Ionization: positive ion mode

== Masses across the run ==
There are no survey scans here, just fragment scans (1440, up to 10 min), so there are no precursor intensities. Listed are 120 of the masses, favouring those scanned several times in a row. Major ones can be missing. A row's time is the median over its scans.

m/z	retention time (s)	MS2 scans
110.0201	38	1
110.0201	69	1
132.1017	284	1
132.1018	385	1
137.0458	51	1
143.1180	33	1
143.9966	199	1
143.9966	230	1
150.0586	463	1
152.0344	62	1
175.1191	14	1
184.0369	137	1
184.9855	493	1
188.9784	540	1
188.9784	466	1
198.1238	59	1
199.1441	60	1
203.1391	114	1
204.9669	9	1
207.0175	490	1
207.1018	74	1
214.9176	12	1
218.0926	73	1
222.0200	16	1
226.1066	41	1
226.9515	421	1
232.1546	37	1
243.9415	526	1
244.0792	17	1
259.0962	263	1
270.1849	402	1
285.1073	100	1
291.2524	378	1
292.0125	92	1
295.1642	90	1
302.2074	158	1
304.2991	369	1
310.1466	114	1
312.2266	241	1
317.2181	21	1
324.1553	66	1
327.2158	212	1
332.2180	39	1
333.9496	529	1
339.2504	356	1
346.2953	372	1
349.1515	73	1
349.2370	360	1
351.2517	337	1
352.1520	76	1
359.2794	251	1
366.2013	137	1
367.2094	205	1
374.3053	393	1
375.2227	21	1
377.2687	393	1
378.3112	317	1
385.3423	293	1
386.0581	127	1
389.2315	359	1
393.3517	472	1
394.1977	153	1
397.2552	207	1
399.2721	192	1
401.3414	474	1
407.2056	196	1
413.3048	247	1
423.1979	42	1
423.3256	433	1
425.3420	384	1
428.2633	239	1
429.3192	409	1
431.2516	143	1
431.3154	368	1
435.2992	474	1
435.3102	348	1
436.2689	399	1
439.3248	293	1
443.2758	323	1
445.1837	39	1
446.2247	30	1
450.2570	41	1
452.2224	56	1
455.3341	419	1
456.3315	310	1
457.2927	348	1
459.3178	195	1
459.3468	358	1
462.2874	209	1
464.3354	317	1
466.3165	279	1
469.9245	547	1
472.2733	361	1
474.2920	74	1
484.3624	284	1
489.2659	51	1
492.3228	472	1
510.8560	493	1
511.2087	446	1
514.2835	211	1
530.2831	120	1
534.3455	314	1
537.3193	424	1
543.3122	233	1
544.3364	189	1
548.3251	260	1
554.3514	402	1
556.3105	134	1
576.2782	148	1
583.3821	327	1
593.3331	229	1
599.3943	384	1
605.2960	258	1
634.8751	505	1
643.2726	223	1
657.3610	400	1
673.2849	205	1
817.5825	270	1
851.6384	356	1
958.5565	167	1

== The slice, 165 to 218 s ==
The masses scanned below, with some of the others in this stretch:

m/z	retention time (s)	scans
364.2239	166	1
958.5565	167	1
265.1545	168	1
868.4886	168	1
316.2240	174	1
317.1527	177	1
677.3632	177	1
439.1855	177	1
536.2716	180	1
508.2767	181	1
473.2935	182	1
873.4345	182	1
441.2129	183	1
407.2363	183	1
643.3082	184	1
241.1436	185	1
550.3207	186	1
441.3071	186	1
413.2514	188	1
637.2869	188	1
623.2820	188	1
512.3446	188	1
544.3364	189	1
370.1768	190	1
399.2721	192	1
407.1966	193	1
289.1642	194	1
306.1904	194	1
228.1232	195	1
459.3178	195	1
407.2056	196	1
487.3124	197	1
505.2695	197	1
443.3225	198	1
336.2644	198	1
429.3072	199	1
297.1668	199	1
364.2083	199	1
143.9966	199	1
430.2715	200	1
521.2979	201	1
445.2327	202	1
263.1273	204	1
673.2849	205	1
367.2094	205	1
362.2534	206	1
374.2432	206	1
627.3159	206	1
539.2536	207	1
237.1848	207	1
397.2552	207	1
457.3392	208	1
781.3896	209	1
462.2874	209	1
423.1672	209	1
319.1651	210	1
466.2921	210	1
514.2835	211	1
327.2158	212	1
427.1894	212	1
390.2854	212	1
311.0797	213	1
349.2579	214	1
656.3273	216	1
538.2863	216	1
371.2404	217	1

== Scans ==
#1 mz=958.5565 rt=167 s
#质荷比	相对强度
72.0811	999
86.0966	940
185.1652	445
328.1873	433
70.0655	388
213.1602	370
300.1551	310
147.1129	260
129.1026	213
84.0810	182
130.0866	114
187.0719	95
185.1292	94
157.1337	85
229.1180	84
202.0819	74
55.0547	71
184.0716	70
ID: Ion C42H76N11O14+, likely [M+H]+ of C42H75N11O14; structure open. (p = 0.88). Likely class: Carboxylic acids and derivatives.
Peak assignments:
55.0547 C4H7+
70.0655 C4H8N+
72.0811 C4H10N+
84.0810 C5H10N+
86.0966 C5H12N+
129.1026 C6H13N2O+
130.0866 C6H12NO2+
147.1129 C6H15N2O2+
157.1337 C8H17N2O+
184.0716 C7H10N3O3+
185.1292 C9H17N2O2+
185.1652 C10H21N2O+
202.0819 C7H12N3O4+
213.1602 C11H21N2O2+
229.1180 C10H17N2O4+
300.1551 C13H22N3O5+

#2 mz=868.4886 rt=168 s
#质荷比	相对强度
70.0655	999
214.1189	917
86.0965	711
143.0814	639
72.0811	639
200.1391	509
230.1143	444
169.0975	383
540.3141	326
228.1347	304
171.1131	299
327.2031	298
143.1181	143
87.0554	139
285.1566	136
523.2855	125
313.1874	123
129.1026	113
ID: Small ions: 169.0975 C8H13N2O2+, 143.1181 C7H15N2O+, 143.0814 C6H11N2O2+, 129.1026 C6H13N2O+, 87.0554 C3H7N2O+, 86.0965 C5H12N+, 72.0811 C4H10N+, 70.0655 C4H8N+. Commonly read as 86.0965 (leucine or isoleucine immonium), 70.0655 (proline immonium), though other structures fit.

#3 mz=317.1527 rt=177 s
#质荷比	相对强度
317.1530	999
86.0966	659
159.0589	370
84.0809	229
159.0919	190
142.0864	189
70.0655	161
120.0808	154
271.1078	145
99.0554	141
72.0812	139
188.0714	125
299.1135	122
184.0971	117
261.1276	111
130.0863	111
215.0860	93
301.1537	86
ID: Tentative formulas, best first: C14H25N2O4S+ 0.29. Small ions: 159.0919 C10H11N2+, 142.0864 C7H12NO2+, 130.0863 C6H12NO2+, 120.0808 C8H10N+, 99.0554 C4H7N2O+, 86.0966 C5H12N+, 84.0809 C5H10N+, 72.0812 C4H10N+, 70.0655 C4H8N+. Commonly read as 159.0919 (tryptophan immonium), 120.0808 (phenylalanine immonium), 86.0966 (leucine or isoleucine immonium), though other structures fit.

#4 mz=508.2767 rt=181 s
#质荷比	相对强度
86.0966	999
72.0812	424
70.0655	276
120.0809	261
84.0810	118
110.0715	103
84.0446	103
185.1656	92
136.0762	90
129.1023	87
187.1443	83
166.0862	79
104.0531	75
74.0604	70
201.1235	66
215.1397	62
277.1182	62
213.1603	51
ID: Tentative formulas, best first: C24H38N5O7+ 0.12. Small ions: 136.0762 C8H10NO+, 129.1023 C6H13N2O+, 120.0809 C8H10N+, 86.0966 C5H12N+, 84.0810 C5H10N+, 84.0446 C4H6NO+, 74.0604 C3H8NO+, 72.0812 C4H10N+, 70.0655 C4H8N+. Commonly read as 120.0809 (phenylalanine immonium), 86.0966 (leucine or isoleucine immonium), 70.0655 (proline immonium), though other structures fit.

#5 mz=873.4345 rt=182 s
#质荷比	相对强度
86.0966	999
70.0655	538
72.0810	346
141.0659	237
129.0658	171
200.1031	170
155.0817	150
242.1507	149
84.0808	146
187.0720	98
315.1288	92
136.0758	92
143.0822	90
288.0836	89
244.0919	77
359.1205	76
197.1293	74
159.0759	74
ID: Best ion formula, uncertain: C36H61N10O15+. (p = 0.52).
Peak assignments:
70.0655 C4H8N+
72.0810 C4H10N+
84.0808 C5H10N+
86.0966 C5H12N+
129.0658 C5H9N2O2+
136.0758 C8H10NO+
141.0659 C6H9N2O2+
143.0822 C6H11N2O2+
155.0817 C7H11N2O2+
159.0759 C6H11N2O3+
197.1293 C10H17N2O2+
200.1031 C8H14N3O3+
242.1507 C11H20N3O3+

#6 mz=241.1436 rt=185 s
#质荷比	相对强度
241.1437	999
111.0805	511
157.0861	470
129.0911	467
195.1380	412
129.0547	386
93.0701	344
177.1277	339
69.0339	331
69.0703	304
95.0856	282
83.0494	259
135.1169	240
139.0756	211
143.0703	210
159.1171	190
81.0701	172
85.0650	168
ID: Losses from the precursor: CH2O2 to 195.1380, CH2O2 + H2O to 177.1277, C6H10O4 to 95.0856. Small ions: 157.0861 C8H13O3+, 135.1169 C10H15+, 129.0911 C7H13O2+, 129.0547 C6H9O3+, 111.0805 C7H11O+, 95.0856 C7H11+, 93.0701 C7H9+, 85.0650 C5H9O+, 83.0494 C5H7O+, 81.0701 C6H9+, 69.0703 C5H9+, 69.0339 C4H5O+.

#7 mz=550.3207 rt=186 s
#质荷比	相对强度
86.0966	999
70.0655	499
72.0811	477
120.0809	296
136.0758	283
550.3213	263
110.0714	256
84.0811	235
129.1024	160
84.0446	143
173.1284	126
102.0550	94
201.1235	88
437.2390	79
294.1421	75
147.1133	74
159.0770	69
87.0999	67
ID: Ion C25H45N5NaO7+, likely [M+Na]+ of C25H45N5O7; structure open. This ion alone may not settle the call. (p = 0.72).
Peak assignments:
70.0655 C4H8N+
72.0811 C4H10N+
84.0446 C4H6NO+
84.0811 C5H10N+
86.0966 C5H12N+
102.0550 C4H8NO2+
110.0714 C5H8N3+
120.0809 C8H10N+
129.1024 C6H13N2O+
136.0758 C8H10NO+
147.1133 C6H15N2O2+
159.0770 C6H11N2O3+
173.1284 C8H17N2O2+
201.1235 C9H17N2O3+
550.3213 C25H45N5NaO7+ (precursor)

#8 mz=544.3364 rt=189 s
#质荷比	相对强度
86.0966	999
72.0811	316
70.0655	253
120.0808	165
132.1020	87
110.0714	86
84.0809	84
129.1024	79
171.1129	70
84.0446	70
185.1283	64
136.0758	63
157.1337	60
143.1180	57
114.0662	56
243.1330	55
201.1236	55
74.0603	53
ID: Best ion formula, uncertain: C25H46N5O8+. (p = 0.69).
Peak assignments:
70.0655 C4H8N+
72.0811 C4H10N+
74.0603 C3H8NO+
84.0446 C4H6NO+
84.0809 C5H10N+
86.0966 C5H12N+
110.0714 C5H8N3+
114.0662 C4H8N3O+
120.0808 C8H10N+
129.1024 C6H13N2O+
132.1020 C6H14NO2+
136.0758 C8H10NO+
143.1180 C7H15N2O+
157.1337 C8H17N2O+
171.1129 C8H15N2O2+
185.1283 C9H17N2O2+
201.1236 C9H17N2O3+

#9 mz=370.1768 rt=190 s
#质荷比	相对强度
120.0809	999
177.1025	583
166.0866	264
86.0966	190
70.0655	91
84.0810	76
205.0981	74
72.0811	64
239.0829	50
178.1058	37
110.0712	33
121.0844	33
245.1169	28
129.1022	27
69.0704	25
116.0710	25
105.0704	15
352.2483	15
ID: Tentatively Gly-Phe-Phe, NCC(=O)NC(Cc1ccccc1)C(=O)NC(Cc1ccccc1)C(=O)O or a related isomer (C20H23N3O4, [M+H]+). (p = 0.66). Likely class: Carboxylic acids and derivatives.
Peak assignments:
70.0655 C4H8N+
72.0811 C4H10N+
84.0810 C5H10N+
86.0966 C5H12N+
120.0809 C8H10N+
166.0866 C9H12NO2+
177.1025 C10H13N2O+
205.0981 C11H13N2O2+
239.0829 C14H11N2O2+

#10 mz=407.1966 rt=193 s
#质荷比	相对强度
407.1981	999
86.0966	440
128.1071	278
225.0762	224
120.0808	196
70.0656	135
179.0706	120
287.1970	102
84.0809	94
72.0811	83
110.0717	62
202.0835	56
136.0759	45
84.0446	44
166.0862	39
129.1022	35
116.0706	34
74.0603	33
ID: Small ions: 136.0759 C8H10NO+, 120.0808 C8H10N+, 116.0706 C5H10NO2+, 86.0966 C5H12N+, 84.0809 C5H10N+, 84.0446 C4H6NO+, 74.0603 C3H8NO+, 72.0811 C4H10N+, 70.0656 C4H8N+. Commonly read as 120.0808 (phenylalanine immonium), 86.0966 (leucine or isoleucine immonium), 84.0809 (lysine or pipecolate immonium), though other structures fit.

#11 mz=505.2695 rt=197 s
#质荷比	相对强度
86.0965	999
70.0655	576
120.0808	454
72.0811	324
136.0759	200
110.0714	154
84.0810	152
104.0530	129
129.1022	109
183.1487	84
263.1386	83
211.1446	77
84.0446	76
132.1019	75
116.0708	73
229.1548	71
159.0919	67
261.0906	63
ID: Best ion formula, uncertain: C22H41N4O7S+. (p = 0.59).
Peak assignments:
70.0655 C4H8N+
72.0811 C4H10N+
84.0446 C4H6NO+
84.0810 C5H10N+
86.0965 C5H12N+
104.0530 C4H10NS+
110.0714 C5H8N3+
116.0708 C5H10NO2+
120.0808 C8H10N+
129.1022 C6H13N2O+
132.1019 C6H14NO2+
136.0759 C8H10NO+
159.0919 C10H11N2+
183.1487 C10H19N2O+
211.1446 C11H19N2O2+
229.1548 C11H21N2O3+
263.1386 C14H19N2O3+

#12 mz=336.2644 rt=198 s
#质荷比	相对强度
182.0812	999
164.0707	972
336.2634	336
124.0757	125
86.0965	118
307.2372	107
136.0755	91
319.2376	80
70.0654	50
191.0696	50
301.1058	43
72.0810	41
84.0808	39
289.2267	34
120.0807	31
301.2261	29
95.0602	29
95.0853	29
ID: Small ions: 86.0965 C5H12N+, 70.0654 C4H8N+.

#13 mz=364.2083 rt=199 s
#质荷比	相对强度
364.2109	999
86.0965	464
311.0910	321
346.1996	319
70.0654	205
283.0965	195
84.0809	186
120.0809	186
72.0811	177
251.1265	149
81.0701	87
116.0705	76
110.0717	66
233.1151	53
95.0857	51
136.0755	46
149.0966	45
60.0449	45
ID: Best ion formula, uncertain: C18H31NNaO5+. This scan alone may not settle the call. (p = 0.72).
Peak assignments:
60.0449 C2H6NO+
70.0654 C4H8N+
72.0811 C4H10N+
81.0701 C6H9+
84.0809 C5H10N+
86.0965 C5H12N+
95.0857 C7H11+
116.0705 C5H10NO2+
120.0809 C8H10N+
136.0755 C8H10NO+
149.0966 C10H13O+
233.1151 C12H18NaO3+
251.1265 C12H20NaO4+
346.1996 C18H29NNaO4+
364.2109 C18H31NNaO5+ (precursor)

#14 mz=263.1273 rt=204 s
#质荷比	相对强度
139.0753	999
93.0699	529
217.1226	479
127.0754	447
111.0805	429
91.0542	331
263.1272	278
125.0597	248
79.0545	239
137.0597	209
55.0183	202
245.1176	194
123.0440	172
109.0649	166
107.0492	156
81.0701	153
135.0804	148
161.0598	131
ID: Composition C15H19O4+; not identified further. (p = 1.00).
Peak assignments:
55.0183 C3H3O+
79.0545 C6H7+
81.0701 C6H9+
91.0542 C7H7+
93.0699 C7H9+
107.0492 C7H7O+
109.0649 C7H9O+
111.0805 C7H11O+
123.0440 C7H7O2+
125.0597 C7H9O2+
127.0754 C7H11O2+
135.0804 C9H11O+
137.0597 C8H9O2+
139.0753 C8H11O2+
161.0598 C10H9O2+
217.1226 C14H17O2+
245.1176 C15H17O3+
263.1272 C15H19O4+ (precursor)

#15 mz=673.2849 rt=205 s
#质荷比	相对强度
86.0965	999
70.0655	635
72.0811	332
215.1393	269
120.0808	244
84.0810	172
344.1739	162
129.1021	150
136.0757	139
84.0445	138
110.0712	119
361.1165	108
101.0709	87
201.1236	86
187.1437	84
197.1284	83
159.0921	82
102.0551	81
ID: Best ion formula, uncertain: C34H42N4NaO9+. This scan alone may not settle the call. (p = 0.72).
Peak assignments:
70.0655 C4H8N+
72.0811 C4H10N+
84.0445 C4H6NO+
84.0810 C5H10N+
86.0965 C5H12N+
101.0709 C4H9N2O+
102.0551 C4H8NO2+
110.0712 C5H8N3+
120.0808 C8H10N+
129.1021 C6H13N2O+
136.0757 C8H10NO+
159.0921 C10H11N2+
187.1437 C9H19N2O2+
197.1284 C10H17N2O2+
201.1236 C9H17N2O3+
215.1393 C10H19N2O3+
344.1739 C20H23N3NaO+

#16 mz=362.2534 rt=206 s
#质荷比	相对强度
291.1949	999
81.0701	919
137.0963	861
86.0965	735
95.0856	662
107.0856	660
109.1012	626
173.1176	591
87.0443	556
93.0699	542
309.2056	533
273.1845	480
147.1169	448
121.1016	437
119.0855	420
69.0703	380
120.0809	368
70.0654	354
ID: Composition C18H36NO6+; not identified further. (p = 1.00).
Peak assignments:
69.0703 C5H9+
81.0701 C6H9+
87.0443 C4H7O2+
93.0699 C7H9+
95.0856 C7H11+
107.0856 C8H11+
109.1012 C8H13+
119.0855 C9H11+
121.1016 C9H13+
137.0963 C9H13O+
147.1169 C11H15+
173.1176 C9H17O3+
273.1845 C18H25O2+
291.1949 C18H27O3+
309.2056 C18H29O4+

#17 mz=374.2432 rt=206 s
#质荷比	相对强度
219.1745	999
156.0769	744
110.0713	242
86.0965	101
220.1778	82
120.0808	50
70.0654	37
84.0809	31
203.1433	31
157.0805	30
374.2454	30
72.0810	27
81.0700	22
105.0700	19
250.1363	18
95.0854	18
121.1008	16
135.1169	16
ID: Ion C21H32N3O3+, likely [M+H]+ of C21H31N3O3; structure open. (p = 0.97).
Ranked candidates for C21H31N3O3 [M+H]+:
CC(C)(C)c1cc(CNC(Cc2cnc[nH]2)C(=O)O)cc(C(C)(C)C)c1O (in silico): 20%
other: 80%
Peak assignments:
86.0965 C5H12N+
110.0713 C5H8N3+
120.0808 C8H10N+
156.0769 C6H10N3O2+
219.1745 C15H23O+
374.2454 C21H32N3O3+ (precursor)

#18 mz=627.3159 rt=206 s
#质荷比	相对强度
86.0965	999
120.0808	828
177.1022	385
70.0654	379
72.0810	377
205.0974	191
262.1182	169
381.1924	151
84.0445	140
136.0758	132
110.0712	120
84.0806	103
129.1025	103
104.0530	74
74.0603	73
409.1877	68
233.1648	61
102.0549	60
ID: Small ions: 136.0758 C8H10NO+, 129.1025 C6H13N2O+, 120.0808 C8H10N+, 110.0712 C5H8N3+, 102.0549 C4H8NO2+, 86.0965 C5H12N+, 84.0806 C5H10N+, 84.0445 C4H6NO+, 74.0603 C3H8NO+, 72.0810 C4H10N+, 70.0654 C4H8N+. Commonly read as 120.0808 (phenylalanine immonium), 86.0965 (leucine or isoleucine immonium), 70.0654 (proline immonium), though other structures fit.

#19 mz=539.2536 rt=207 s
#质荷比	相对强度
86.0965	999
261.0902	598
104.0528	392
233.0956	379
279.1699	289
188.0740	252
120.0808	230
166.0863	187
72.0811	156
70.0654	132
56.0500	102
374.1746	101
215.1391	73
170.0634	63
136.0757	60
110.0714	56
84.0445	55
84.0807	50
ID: Ion C25H39N4O7S+, likely [M+H]+ of C25H38N4O7S; structure open. (p = 1.00).
Ranked candidates for C25H38N4O7S [M+H]+:
CCC(C)C(NC(=O)C(CCC(=O)O)NC(=O)C(N)CCSC)C(=O)NC(Cc1ccccc1)C(=O)O (in silico): 8%
CSCCC(N)C(=O)NC(CCC(=O)O)C(=O)NC(CC(C)C)C(=O)NC(Cc1ccccc1)C(=O)O (in silico): 3%
other: 89%
Peak assignments:
56.0500 C3H6N+
70.0654 C4H8N+
72.0811 C4H10N+
84.0445 C4H6NO+
84.0807 C5H10N+
86.0965 C5H12N+
104.0528 C4H10NS+
110.0714 C5H8N3+
120.0808 C8H10N+
136.0757 C8H10NO+
166.0863 C9H12NO2+
170.0634 C8H12NOS+
188.0740 C8H14NO2S+
215.1391 C10H19N2O3+
279.1699 C15H23N2O3+

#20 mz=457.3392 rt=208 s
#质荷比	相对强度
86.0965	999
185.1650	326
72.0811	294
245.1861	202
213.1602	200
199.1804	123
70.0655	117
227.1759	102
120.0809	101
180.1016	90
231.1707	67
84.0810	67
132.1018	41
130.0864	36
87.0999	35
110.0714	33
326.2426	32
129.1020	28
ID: Ion C23H45N4O5+, likely [M+H]+ of C23H44N4O5; structure open. (p = 0.98).
Peak assignments:
70.0655 C4H8N+
72.0811 C4H10N+
84.0810 C5H10N+
86.0965 C5H12N+
120.0809 C8H10N+
132.1018 C6H14NO2+
180.1016 C10H14NO2+
185.1650 C10H21N2O+
199.1804 C11H23N2O+
213.1602 C11H21N2O2+
227.1759 C12H23N2O2+
231.1707 C11H23N2O3+
245.1861 C12H25N2O3+

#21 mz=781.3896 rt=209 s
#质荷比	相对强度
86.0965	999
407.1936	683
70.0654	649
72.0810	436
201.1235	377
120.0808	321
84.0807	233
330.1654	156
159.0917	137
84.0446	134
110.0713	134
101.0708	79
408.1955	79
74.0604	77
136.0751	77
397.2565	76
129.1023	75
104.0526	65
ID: Small ions: 159.0917 C10H11N2+, 120.0808 C8H10N+, 110.0713 C5H8N3+, 101.0708 C4H9N2O+, 86.0965 C5H12N+, 84.0807 C5H10N+, 84.0446 C4H6NO+, 74.0604 C3H8NO+, 72.0810 C4H10N+, 70.0654 C4H8N+. Commonly read as 120.0808 (phenylalanine immonium), 86.0965 (leucine or isoleucine immonium), 84.0807 (lysine or pipecolate immonium), though other structures fit.

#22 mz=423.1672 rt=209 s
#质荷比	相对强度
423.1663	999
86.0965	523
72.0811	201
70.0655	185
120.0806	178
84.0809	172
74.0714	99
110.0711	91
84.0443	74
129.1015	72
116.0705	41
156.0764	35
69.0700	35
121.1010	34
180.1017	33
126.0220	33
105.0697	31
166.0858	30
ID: Small ions: 156.0764 C6H10N3O2+, 121.1010 C9H13+, 120.0806 C8H10N+, 116.0705 C5H10NO2+, 110.0711 C5H8N3+, 105.0697 C8H9+, 86.0965 C5H12N+, 84.0809 C5H10N+, 84.0443 C4H6NO+, 74.0714 C2H8N3+, 72.0811 C4H10N+, 70.0655 C4H8N+, 69.0700 C5H9+. Commonly read as 120.0806 (phenylalanine immonium), 110.0711 (histidine immonium), 86.0965 (leucine or isoleucine immonium), though other structures fit.

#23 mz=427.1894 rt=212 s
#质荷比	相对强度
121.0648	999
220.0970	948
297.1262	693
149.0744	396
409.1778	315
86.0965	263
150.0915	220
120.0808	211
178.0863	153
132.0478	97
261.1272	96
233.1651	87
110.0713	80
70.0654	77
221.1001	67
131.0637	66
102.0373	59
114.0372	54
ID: Ion C20H31N2O6S+, likely [M+H]+ of C20H30N2O6S; structure open. (p = 0.95).
Peak assignments:
70.0654 C4H8N+
86.0965 C5H12N+
102.0373 C4H8NS+
114.0372 C5H8NS+
120.0808 C8H10N+
121.0648 C8H9O+
131.0637 C5H11N2S+
132.0478 C5H10NOS+
149.0744 C5H13N2OS+
150.0915 C9H12NO+
178.0863 C10H12NO2+
220.0970 C12H14NO3+
233.1651 C14H21N2O+
297.1262 C14H21N2O3S+
409.1778 C20H29N2O5S+

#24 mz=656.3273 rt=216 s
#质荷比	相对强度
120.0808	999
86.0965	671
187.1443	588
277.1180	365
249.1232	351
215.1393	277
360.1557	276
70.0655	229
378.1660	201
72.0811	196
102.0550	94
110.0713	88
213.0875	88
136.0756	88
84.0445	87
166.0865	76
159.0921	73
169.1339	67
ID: Ion C33H46N5O9+, likely [M+H]+ of C33H45N5O9; structure open. (p = 0.99).
Ranked candidates for C33H45N5O9 [M+H]+:
CCC(C)C(NC(=O)C(NC(=O)C(CCC(=O)O)NC(=O)C(N)Cc1ccccc1)C(C)O)C(=O)NC(Cc1ccccc1)C(=O)O (in silico): 7%
CC(C)CC(NC(=O)C(NC(=O)C(CCC(=O)O)NC(=O)C(N)Cc1ccccc1)C(C)O)C(=O)NC(Cc1ccccc1)C(=O)O (in silico): 6%
other: 87%
Peak assignments:
70.0655 C4H8N+
72.0811 C4H10N+
84.0445 C4H6NO+
86.0965 C5H12N+
102.0550 C4H8NO2+
110.0713 C5H8N3+
120.0808 C8H10N+
136.0756 C8H10NO+
159.0921 C10H11N2+
166.0865 C9H12NO2+
169.1339 C9H17N2O+
187.1443 C9H19N2O2+
213.0875 C9H13N2O4+
215.1393 C10H19N2O3+
249.1232 C13H17N2O3+
277.1180 C14H17N2O4+
360.1557 C18H22N3O5+
378.1660 C18H24N3O6+

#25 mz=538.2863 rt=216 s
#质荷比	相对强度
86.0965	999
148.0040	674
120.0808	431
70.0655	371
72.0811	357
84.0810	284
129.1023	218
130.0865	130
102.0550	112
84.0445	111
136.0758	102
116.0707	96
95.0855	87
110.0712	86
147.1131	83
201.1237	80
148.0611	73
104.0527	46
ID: Small ions: 147.1131 C6H15N2O2+, 130.0865 C6H12NO2+, 120.0808 C8H10N+, 116.0707 C5H10NO2+, 110.0712 C5H8N3+, 102.0550 C4H8NO2+, 95.0855 C7H11+, 86.0965 C5H12N+, 84.0810 C5H10N+, 84.0445 C4H6NO+, 72.0811 C4H10N+, 70.0655 C4H8N+. Commonly read as 120.0808 (phenylalanine immonium), 84.0810 (lysine or pipecolate immonium), 70.0655 (proline immonium), though other structures fit.

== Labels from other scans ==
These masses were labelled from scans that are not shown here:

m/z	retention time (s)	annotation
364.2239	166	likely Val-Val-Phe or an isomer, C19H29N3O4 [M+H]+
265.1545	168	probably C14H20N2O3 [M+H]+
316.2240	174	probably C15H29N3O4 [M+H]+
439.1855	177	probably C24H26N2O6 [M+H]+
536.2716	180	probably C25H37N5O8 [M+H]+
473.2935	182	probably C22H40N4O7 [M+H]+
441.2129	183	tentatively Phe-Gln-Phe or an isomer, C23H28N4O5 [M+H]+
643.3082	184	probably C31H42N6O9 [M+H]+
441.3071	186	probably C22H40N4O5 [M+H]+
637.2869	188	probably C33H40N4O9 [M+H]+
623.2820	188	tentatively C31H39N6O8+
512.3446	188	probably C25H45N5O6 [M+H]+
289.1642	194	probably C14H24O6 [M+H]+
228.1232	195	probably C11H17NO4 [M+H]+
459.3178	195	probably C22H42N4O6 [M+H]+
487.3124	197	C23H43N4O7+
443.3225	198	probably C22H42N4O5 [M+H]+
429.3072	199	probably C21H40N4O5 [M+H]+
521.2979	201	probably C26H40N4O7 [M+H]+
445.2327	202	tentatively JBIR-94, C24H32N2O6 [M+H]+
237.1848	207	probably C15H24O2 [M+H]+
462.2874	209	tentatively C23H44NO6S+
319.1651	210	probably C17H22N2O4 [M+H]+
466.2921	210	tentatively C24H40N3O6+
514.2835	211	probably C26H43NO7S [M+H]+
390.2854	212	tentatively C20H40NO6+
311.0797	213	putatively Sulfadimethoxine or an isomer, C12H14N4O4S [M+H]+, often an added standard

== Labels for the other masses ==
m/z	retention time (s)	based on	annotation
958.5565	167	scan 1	probably C42H75N11O14 [M+H]+
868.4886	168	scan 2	unassigned
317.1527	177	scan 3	unassigned
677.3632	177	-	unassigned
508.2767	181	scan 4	unassigned
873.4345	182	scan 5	tentatively C36H61N10O15+
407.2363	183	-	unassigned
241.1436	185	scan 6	unassigned
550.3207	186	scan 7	probably C25H45N5O7 [M+Na]+
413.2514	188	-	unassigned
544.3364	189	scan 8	tentatively C25H46N5O8+
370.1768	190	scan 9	tentatively Gly-Phe-Phe or an isomer, C20H23N3O4 [M+H]+
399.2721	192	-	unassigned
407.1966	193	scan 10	unassigned
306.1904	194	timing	probably [M+NH4]+ of the molecule that gives 289.1642 (C14H24O6)
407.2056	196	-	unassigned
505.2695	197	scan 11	tentatively C22H41N4O7S+
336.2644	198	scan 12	unassigned
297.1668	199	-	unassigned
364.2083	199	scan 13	tentatively C18H31NNaO5+
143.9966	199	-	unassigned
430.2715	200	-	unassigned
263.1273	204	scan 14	C15H19O4+
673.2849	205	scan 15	tentatively C34H42N4NaO9+
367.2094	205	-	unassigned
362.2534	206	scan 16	C18H36NO6+
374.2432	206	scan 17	probably C21H31N3O3 [M+H]+
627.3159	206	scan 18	unassigned
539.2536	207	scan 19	probably C25H38N4O7S [M+H]+
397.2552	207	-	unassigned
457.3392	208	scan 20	probably C23H44N4O5 [M+H]+
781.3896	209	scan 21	unassigned
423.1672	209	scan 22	unassigned
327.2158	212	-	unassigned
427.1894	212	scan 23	probably C20H30N2O6S [M+H]+
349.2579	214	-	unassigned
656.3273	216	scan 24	probably C33H45N5O9 [M+H]+
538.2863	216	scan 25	unassigned
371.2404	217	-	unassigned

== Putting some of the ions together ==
- At 194 s, 2 masses probably come from one molecule, C14H24O6: 289.1642 [M+H]+ and 306.1904 [M+NH4]+.